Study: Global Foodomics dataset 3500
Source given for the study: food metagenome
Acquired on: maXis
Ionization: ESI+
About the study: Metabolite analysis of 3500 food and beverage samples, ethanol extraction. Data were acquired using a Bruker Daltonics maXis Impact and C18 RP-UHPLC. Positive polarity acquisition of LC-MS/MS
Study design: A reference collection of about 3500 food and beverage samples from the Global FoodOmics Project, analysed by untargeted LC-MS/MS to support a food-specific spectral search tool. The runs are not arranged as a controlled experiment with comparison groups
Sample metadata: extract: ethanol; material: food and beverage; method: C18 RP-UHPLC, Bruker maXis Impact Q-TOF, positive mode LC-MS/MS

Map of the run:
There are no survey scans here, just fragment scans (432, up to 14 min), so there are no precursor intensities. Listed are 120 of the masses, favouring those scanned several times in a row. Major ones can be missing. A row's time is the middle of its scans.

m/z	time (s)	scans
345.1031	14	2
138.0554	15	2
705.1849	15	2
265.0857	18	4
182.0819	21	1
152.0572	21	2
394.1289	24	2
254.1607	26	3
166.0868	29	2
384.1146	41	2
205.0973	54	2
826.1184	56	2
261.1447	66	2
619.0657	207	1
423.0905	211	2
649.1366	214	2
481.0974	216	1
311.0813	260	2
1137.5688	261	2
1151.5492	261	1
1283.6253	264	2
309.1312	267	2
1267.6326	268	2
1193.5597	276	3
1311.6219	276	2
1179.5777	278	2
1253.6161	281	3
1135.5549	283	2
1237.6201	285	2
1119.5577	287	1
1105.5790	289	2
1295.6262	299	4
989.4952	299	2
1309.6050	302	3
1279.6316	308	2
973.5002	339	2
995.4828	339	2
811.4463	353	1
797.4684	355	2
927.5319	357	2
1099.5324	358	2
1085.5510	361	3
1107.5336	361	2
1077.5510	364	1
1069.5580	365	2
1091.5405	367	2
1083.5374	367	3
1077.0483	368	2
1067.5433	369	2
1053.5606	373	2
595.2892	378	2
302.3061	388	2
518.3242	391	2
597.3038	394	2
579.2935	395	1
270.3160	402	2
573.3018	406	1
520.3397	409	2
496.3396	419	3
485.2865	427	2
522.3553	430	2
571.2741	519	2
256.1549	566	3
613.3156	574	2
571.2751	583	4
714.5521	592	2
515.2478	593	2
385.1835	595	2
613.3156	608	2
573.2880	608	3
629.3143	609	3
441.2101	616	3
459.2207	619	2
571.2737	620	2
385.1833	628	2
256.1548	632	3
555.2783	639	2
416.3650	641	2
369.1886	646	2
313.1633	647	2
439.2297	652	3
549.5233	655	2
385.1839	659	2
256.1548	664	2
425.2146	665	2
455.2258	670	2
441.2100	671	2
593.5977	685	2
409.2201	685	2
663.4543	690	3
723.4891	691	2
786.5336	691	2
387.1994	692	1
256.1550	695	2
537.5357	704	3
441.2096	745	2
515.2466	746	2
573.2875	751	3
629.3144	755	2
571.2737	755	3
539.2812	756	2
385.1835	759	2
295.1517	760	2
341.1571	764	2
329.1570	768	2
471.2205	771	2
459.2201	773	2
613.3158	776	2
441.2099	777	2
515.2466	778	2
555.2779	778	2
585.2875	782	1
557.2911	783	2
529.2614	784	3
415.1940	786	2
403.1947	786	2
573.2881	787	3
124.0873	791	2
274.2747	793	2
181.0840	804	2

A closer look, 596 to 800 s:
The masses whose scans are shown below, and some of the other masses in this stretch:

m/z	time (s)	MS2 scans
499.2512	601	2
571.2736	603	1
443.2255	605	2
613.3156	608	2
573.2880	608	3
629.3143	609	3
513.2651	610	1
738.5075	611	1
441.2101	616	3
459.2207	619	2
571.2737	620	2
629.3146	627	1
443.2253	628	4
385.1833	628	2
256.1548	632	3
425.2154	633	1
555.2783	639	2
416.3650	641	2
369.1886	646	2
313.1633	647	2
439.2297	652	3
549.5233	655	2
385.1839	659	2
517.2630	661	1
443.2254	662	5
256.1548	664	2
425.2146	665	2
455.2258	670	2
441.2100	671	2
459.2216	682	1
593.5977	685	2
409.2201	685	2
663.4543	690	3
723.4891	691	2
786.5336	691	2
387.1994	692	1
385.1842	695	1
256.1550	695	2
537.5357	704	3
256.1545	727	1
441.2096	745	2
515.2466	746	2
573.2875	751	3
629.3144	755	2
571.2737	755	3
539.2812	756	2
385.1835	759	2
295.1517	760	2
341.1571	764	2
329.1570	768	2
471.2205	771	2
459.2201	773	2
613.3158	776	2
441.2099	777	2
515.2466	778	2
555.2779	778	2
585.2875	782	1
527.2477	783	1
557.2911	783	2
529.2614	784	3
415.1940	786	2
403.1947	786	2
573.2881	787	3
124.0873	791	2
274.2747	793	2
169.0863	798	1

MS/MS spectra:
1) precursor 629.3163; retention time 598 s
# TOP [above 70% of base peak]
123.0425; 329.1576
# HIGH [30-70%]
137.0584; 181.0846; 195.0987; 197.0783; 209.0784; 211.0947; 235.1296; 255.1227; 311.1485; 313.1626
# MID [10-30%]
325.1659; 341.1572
Unassigned.

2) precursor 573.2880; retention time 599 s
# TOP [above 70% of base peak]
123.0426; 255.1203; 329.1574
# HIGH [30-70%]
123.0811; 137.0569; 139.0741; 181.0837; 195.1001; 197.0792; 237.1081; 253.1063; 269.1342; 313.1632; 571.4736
Unknown.

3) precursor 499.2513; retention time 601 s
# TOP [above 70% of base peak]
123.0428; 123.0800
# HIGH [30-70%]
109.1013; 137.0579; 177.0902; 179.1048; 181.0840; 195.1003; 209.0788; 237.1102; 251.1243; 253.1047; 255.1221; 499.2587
Tentative composition C23H40NaO10+.
Annotated peaks: m/z 499.2587 C23H40NaO10+ precursor; m/z 253.1047 C11H18NaO5+; m/z 179.1048 C9H16NaO2+; m/z 177.0902 C9H14NaO2+; m/z 109.1013 C8H13+

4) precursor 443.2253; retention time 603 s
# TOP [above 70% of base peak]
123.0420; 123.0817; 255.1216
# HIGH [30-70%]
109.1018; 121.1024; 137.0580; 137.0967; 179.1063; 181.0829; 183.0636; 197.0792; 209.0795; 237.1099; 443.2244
Tentative composition C20H36NaO9+. A better scan would help confirm this.
Annotated peaks: m/z 443.2244 C20H36NaO9+ precursor; m/z 183.0636 C7H12NaO4+; m/z 137.0967 C9H13O+; m/z 121.1024 C9H13+; m/z 109.1018 C8H13+

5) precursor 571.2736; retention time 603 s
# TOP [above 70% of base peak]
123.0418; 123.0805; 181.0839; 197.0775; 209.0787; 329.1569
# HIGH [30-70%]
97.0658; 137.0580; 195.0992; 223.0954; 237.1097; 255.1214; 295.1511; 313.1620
Ranked ion formulas (unconfirmed): C26H44NaO12+ 0.11. Fragments with one fitting formula: 97.0658 C6H9O+.

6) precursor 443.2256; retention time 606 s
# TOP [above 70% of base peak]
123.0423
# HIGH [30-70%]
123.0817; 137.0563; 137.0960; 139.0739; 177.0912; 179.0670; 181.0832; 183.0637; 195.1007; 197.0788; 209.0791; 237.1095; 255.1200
C20H36NaO9+; most likely C20H36O9 as [M+Na]+. No structure assigned.
Annotated peaks: m/z 183.0637 C7H12NaO4+; m/z 177.0912 C11H13O2+; m/z 139.0739 C6H12NaO2+; m/z 137.0960 C9H13O+

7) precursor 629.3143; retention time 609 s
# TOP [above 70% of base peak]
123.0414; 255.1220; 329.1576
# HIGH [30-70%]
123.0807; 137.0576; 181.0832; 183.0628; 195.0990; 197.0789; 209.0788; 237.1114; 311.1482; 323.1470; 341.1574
Not annotated.

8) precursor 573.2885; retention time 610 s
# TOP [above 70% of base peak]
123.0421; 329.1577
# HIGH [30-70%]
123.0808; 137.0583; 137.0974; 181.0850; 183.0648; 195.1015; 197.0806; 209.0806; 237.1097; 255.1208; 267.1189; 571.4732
Ranked ion formulas (unconfirmed): C26H46NaO12+ 0.15. Fragments with one fitting formula: 137.0974 C9H13O+.

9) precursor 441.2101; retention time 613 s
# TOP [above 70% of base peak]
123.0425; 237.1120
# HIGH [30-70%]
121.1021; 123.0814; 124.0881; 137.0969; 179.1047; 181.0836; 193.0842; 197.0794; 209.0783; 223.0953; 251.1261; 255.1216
C20H34NaO9+; most likely C20H34O9 as [M+Na]+. No structure assigned. A better scan would help confirm this.
Annotated peaks: m/z 251.1261 C12H20NaO4+; m/z 223.0953 C10H16NaO4+; m/z 193.0842 C9H14NaO3+; m/z 179.1047 C9H16NaO2+; m/z 137.0969 C9H13O+; m/z 121.1021 C9H13+

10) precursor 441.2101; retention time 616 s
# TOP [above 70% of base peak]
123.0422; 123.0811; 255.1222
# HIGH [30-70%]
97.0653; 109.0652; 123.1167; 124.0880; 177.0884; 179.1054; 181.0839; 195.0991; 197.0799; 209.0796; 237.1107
C20H34NaO9+; most likely C20H34O9 as [M+Na]+. No structure assigned. A better scan would help confirm this.
Annotated peaks: m/z 179.1054 C9H16NaO2+; m/z 123.1167 C9H15+; m/z 109.0652 C7H9O+; m/z 97.0653 C6H9O+

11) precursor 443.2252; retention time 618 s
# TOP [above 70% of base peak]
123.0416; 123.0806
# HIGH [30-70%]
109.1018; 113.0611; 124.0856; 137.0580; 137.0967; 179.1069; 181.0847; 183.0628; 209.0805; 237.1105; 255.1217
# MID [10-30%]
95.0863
Tentative composition C20H36NaO9+. A better scan would help confirm this.
Annotated peaks: m/z 183.0628 C7H12NaO4+; m/z 179.1069 C11H15O2+; m/z 137.0967 C9H13O+; m/z 113.0611 C6H9O2+; m/z 109.1018 C8H13+; m/z 95.0863 C7H11+

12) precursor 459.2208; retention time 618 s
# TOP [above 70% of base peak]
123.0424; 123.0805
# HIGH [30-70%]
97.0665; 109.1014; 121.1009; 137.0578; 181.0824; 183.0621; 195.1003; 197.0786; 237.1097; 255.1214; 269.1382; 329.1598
Fragments with one fitting formula: 121.1009 C9H13+, 109.1014 C8H13+.

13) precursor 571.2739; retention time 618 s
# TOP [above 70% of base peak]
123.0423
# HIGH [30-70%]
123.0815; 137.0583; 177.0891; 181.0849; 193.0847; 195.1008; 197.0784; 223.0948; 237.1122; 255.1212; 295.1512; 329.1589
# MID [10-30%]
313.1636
Ranked ion formulas (unconfirmed): C26H44NaO12+ 0.24.

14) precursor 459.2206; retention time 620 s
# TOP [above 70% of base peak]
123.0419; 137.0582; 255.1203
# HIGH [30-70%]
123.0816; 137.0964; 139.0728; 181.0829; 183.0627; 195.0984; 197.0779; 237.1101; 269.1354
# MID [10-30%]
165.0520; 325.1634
Unassigned.

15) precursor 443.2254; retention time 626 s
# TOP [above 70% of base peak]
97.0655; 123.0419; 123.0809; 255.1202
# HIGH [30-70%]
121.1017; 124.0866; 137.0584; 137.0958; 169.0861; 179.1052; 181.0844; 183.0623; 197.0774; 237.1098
Fragments with one fitting formula: 124.0866 C6H10N3+, 121.1017 C9H13+, 97.0655 C6H9O+.

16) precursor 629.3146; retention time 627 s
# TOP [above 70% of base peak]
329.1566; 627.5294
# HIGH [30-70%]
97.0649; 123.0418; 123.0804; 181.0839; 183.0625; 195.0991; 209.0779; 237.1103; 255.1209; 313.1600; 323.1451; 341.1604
No annotation.

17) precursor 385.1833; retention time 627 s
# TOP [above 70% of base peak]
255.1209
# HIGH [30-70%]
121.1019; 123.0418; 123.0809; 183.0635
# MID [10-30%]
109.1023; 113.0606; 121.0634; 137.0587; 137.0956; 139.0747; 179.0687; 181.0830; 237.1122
Fragments with one fitting formula: 121.1019 C9H13+, 113.0606 C6H9O2+, 109.1023 C8H13+.

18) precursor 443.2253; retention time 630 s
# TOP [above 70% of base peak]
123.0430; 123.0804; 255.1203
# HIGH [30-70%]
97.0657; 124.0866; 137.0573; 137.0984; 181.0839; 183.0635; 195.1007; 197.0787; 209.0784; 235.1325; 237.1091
Fragments with one fitting formula: 97.0657 C6H9O+.

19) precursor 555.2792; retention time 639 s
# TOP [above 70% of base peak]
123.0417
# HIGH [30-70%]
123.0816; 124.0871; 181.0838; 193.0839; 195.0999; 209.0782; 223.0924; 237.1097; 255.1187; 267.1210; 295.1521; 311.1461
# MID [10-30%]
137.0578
Fragments with one fitting formula: 124.0871 C6H10N3+.

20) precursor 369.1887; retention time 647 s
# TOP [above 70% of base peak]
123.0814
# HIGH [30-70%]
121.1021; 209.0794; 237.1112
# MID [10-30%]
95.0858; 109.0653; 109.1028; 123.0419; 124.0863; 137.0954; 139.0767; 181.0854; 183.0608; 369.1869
Tentative composition C17H30NaO7+. Another ion of the same compound would help confirm this.
Annotated peaks: m/z 369.1869 C17H30NaO7+ precursor; m/z 139.0767 C8H11O2+; m/z 121.1021 C9H13+; m/z 109.0653 C7H9O+; m/z 95.0858 C7H11+

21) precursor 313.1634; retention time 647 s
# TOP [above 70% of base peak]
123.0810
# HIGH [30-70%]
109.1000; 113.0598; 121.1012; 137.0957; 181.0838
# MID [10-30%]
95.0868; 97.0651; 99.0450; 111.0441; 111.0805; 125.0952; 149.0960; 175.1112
Tentative composition C16H25O6+. The call may need more than this one scan.
Annotated peaks: m/z 149.0960 C10H13O+; m/z 121.1012 C9H13+; m/z 113.0598 C6H9O2+; m/z 111.0805 C7H11O+; m/z 111.0441 C6H7O2+; m/z 99.0450 C5H7O2+; m/z 97.0651 C6H9O+; m/z 95.0868 C7H11+

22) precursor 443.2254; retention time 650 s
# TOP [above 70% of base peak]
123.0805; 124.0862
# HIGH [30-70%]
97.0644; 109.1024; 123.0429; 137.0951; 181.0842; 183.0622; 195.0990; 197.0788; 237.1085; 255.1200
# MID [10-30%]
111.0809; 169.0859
Tentative composition C20H36NaO9+. Another ion of the same compound would help confirm this.
Annotated peaks: m/z 169.0859 C9H13O3+; m/z 137.0951 C7H14NaO+; m/z 111.0809 C7H11O+; m/z 109.1024 C8H13+; m/z 97.0644 C6H9O+

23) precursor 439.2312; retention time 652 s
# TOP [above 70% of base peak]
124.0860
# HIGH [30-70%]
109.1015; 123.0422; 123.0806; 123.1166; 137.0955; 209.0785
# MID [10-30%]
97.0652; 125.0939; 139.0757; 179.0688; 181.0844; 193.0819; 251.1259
Fragments with one fitting formula: 123.1166 C9H15+, 109.1015 C8H13+.

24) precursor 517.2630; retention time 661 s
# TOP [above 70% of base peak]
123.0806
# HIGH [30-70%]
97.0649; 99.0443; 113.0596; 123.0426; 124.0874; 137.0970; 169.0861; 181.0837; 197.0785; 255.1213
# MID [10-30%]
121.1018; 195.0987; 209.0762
Fragments with one fitting formula: 137.0970 C9H13O+, 124.0874 C6H10N3+, 121.1018 C9H13+.

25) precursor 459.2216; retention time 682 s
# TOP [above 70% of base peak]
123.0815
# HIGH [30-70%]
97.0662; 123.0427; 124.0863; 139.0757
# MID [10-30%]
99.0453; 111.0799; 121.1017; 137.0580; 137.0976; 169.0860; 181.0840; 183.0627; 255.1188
Fragments with one fitting formula: 137.0976 C9H13O+, 121.1017 C9H13+, 99.0453 C5H7O2+, 97.0662 C6H9O+.

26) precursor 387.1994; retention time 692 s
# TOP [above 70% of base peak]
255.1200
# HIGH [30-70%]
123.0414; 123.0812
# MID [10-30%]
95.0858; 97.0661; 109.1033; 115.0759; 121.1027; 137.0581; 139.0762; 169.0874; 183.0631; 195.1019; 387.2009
Fragments with one fitting formula: 169.0874 C9H13O3+, 121.1027 C9H13+, 97.0661 C6H9O+, 95.0858 C7H11+.

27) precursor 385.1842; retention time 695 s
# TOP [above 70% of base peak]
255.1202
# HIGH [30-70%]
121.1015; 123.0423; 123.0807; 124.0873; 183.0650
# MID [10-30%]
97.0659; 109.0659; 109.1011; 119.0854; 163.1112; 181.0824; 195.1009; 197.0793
Fragments with one fitting formula: 124.0873 C6H10N3+, 121.1015 C9H13+, 119.0854 C9H11+, 109.1011 C8H13+, 109.0659 C7H9O+, 97.0659 C6H9O+.

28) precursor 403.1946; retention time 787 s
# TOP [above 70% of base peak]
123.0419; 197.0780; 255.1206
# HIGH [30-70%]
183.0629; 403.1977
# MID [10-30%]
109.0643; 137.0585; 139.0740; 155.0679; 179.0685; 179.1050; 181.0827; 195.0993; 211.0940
Tentative composition C17H32NaO9+.
Annotated peaks: m/z 403.1977 C17H32NaO9+ precursor; m/z 211.0940 C9H16NaO4+; m/z 183.0629 C7H12NaO4+; m/z 179.1050 C9H16NaO2+; m/z 179.0685 C8H12NaO3+; m/z 155.0679 C6H12NaO3+; m/z 139.0740 C6H12NaO2+

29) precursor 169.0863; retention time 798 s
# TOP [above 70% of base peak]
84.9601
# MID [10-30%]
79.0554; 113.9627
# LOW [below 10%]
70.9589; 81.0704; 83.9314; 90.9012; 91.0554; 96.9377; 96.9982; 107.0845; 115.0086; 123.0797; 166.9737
Fragments with one fitting formula: 91.0554 C7H7+, 81.0704 C6H9+, 79.0554 C6H7+.

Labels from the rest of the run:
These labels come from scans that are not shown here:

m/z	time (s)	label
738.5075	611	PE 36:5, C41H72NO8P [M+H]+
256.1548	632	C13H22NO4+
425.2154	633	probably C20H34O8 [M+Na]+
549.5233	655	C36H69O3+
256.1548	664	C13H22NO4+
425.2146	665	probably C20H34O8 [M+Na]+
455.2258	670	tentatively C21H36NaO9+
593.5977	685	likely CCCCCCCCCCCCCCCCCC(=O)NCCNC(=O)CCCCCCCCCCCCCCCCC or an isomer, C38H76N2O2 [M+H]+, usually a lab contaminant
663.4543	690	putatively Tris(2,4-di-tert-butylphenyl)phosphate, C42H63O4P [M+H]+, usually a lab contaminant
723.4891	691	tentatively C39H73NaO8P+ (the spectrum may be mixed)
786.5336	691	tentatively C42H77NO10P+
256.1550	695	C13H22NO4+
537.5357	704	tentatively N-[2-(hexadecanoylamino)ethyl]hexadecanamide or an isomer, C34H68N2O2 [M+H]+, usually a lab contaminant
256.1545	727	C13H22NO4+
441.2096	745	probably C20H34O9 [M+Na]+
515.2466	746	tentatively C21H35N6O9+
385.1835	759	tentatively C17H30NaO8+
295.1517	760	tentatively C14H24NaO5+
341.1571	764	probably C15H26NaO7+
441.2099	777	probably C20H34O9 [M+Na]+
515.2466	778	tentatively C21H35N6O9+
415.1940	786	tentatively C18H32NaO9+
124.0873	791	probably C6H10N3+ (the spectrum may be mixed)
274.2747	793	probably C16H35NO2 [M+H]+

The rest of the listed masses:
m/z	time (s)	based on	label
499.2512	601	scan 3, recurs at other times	tentatively C23H40NaO10+ (perhaps background, or a peak's tail)
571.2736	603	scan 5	unknown
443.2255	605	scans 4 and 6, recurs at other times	probably C20H36O9 [M+Na]+ (perhaps background, or a peak's tail)
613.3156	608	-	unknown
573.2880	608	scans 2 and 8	unknown
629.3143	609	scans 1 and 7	unknown
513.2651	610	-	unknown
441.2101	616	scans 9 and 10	probably C20H34O9 [M+Na]+
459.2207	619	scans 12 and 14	unknown
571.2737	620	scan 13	unknown
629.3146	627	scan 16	unknown
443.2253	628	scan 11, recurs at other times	tentatively C20H36NaO9+ (perhaps background, or a peak's tail)
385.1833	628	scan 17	unknown
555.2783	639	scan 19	unknown
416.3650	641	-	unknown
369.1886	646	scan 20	tentatively C17H30NaO7+
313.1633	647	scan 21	tentatively C16H25O6+
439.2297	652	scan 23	unknown
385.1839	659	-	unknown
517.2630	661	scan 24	unknown
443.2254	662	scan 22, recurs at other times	tentatively C20H36NaO9+ (perhaps background, or a peak's tail)
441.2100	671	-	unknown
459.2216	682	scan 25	unknown
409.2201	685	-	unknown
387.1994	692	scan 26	unknown
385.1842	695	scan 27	unknown
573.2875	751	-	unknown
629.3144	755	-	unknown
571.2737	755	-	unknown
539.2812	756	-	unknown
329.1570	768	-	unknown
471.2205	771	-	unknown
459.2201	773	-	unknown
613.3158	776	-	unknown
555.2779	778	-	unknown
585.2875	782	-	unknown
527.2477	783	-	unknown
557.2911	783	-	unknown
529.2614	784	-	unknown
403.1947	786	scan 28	tentatively C17H32NaO9+
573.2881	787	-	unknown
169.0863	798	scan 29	unknown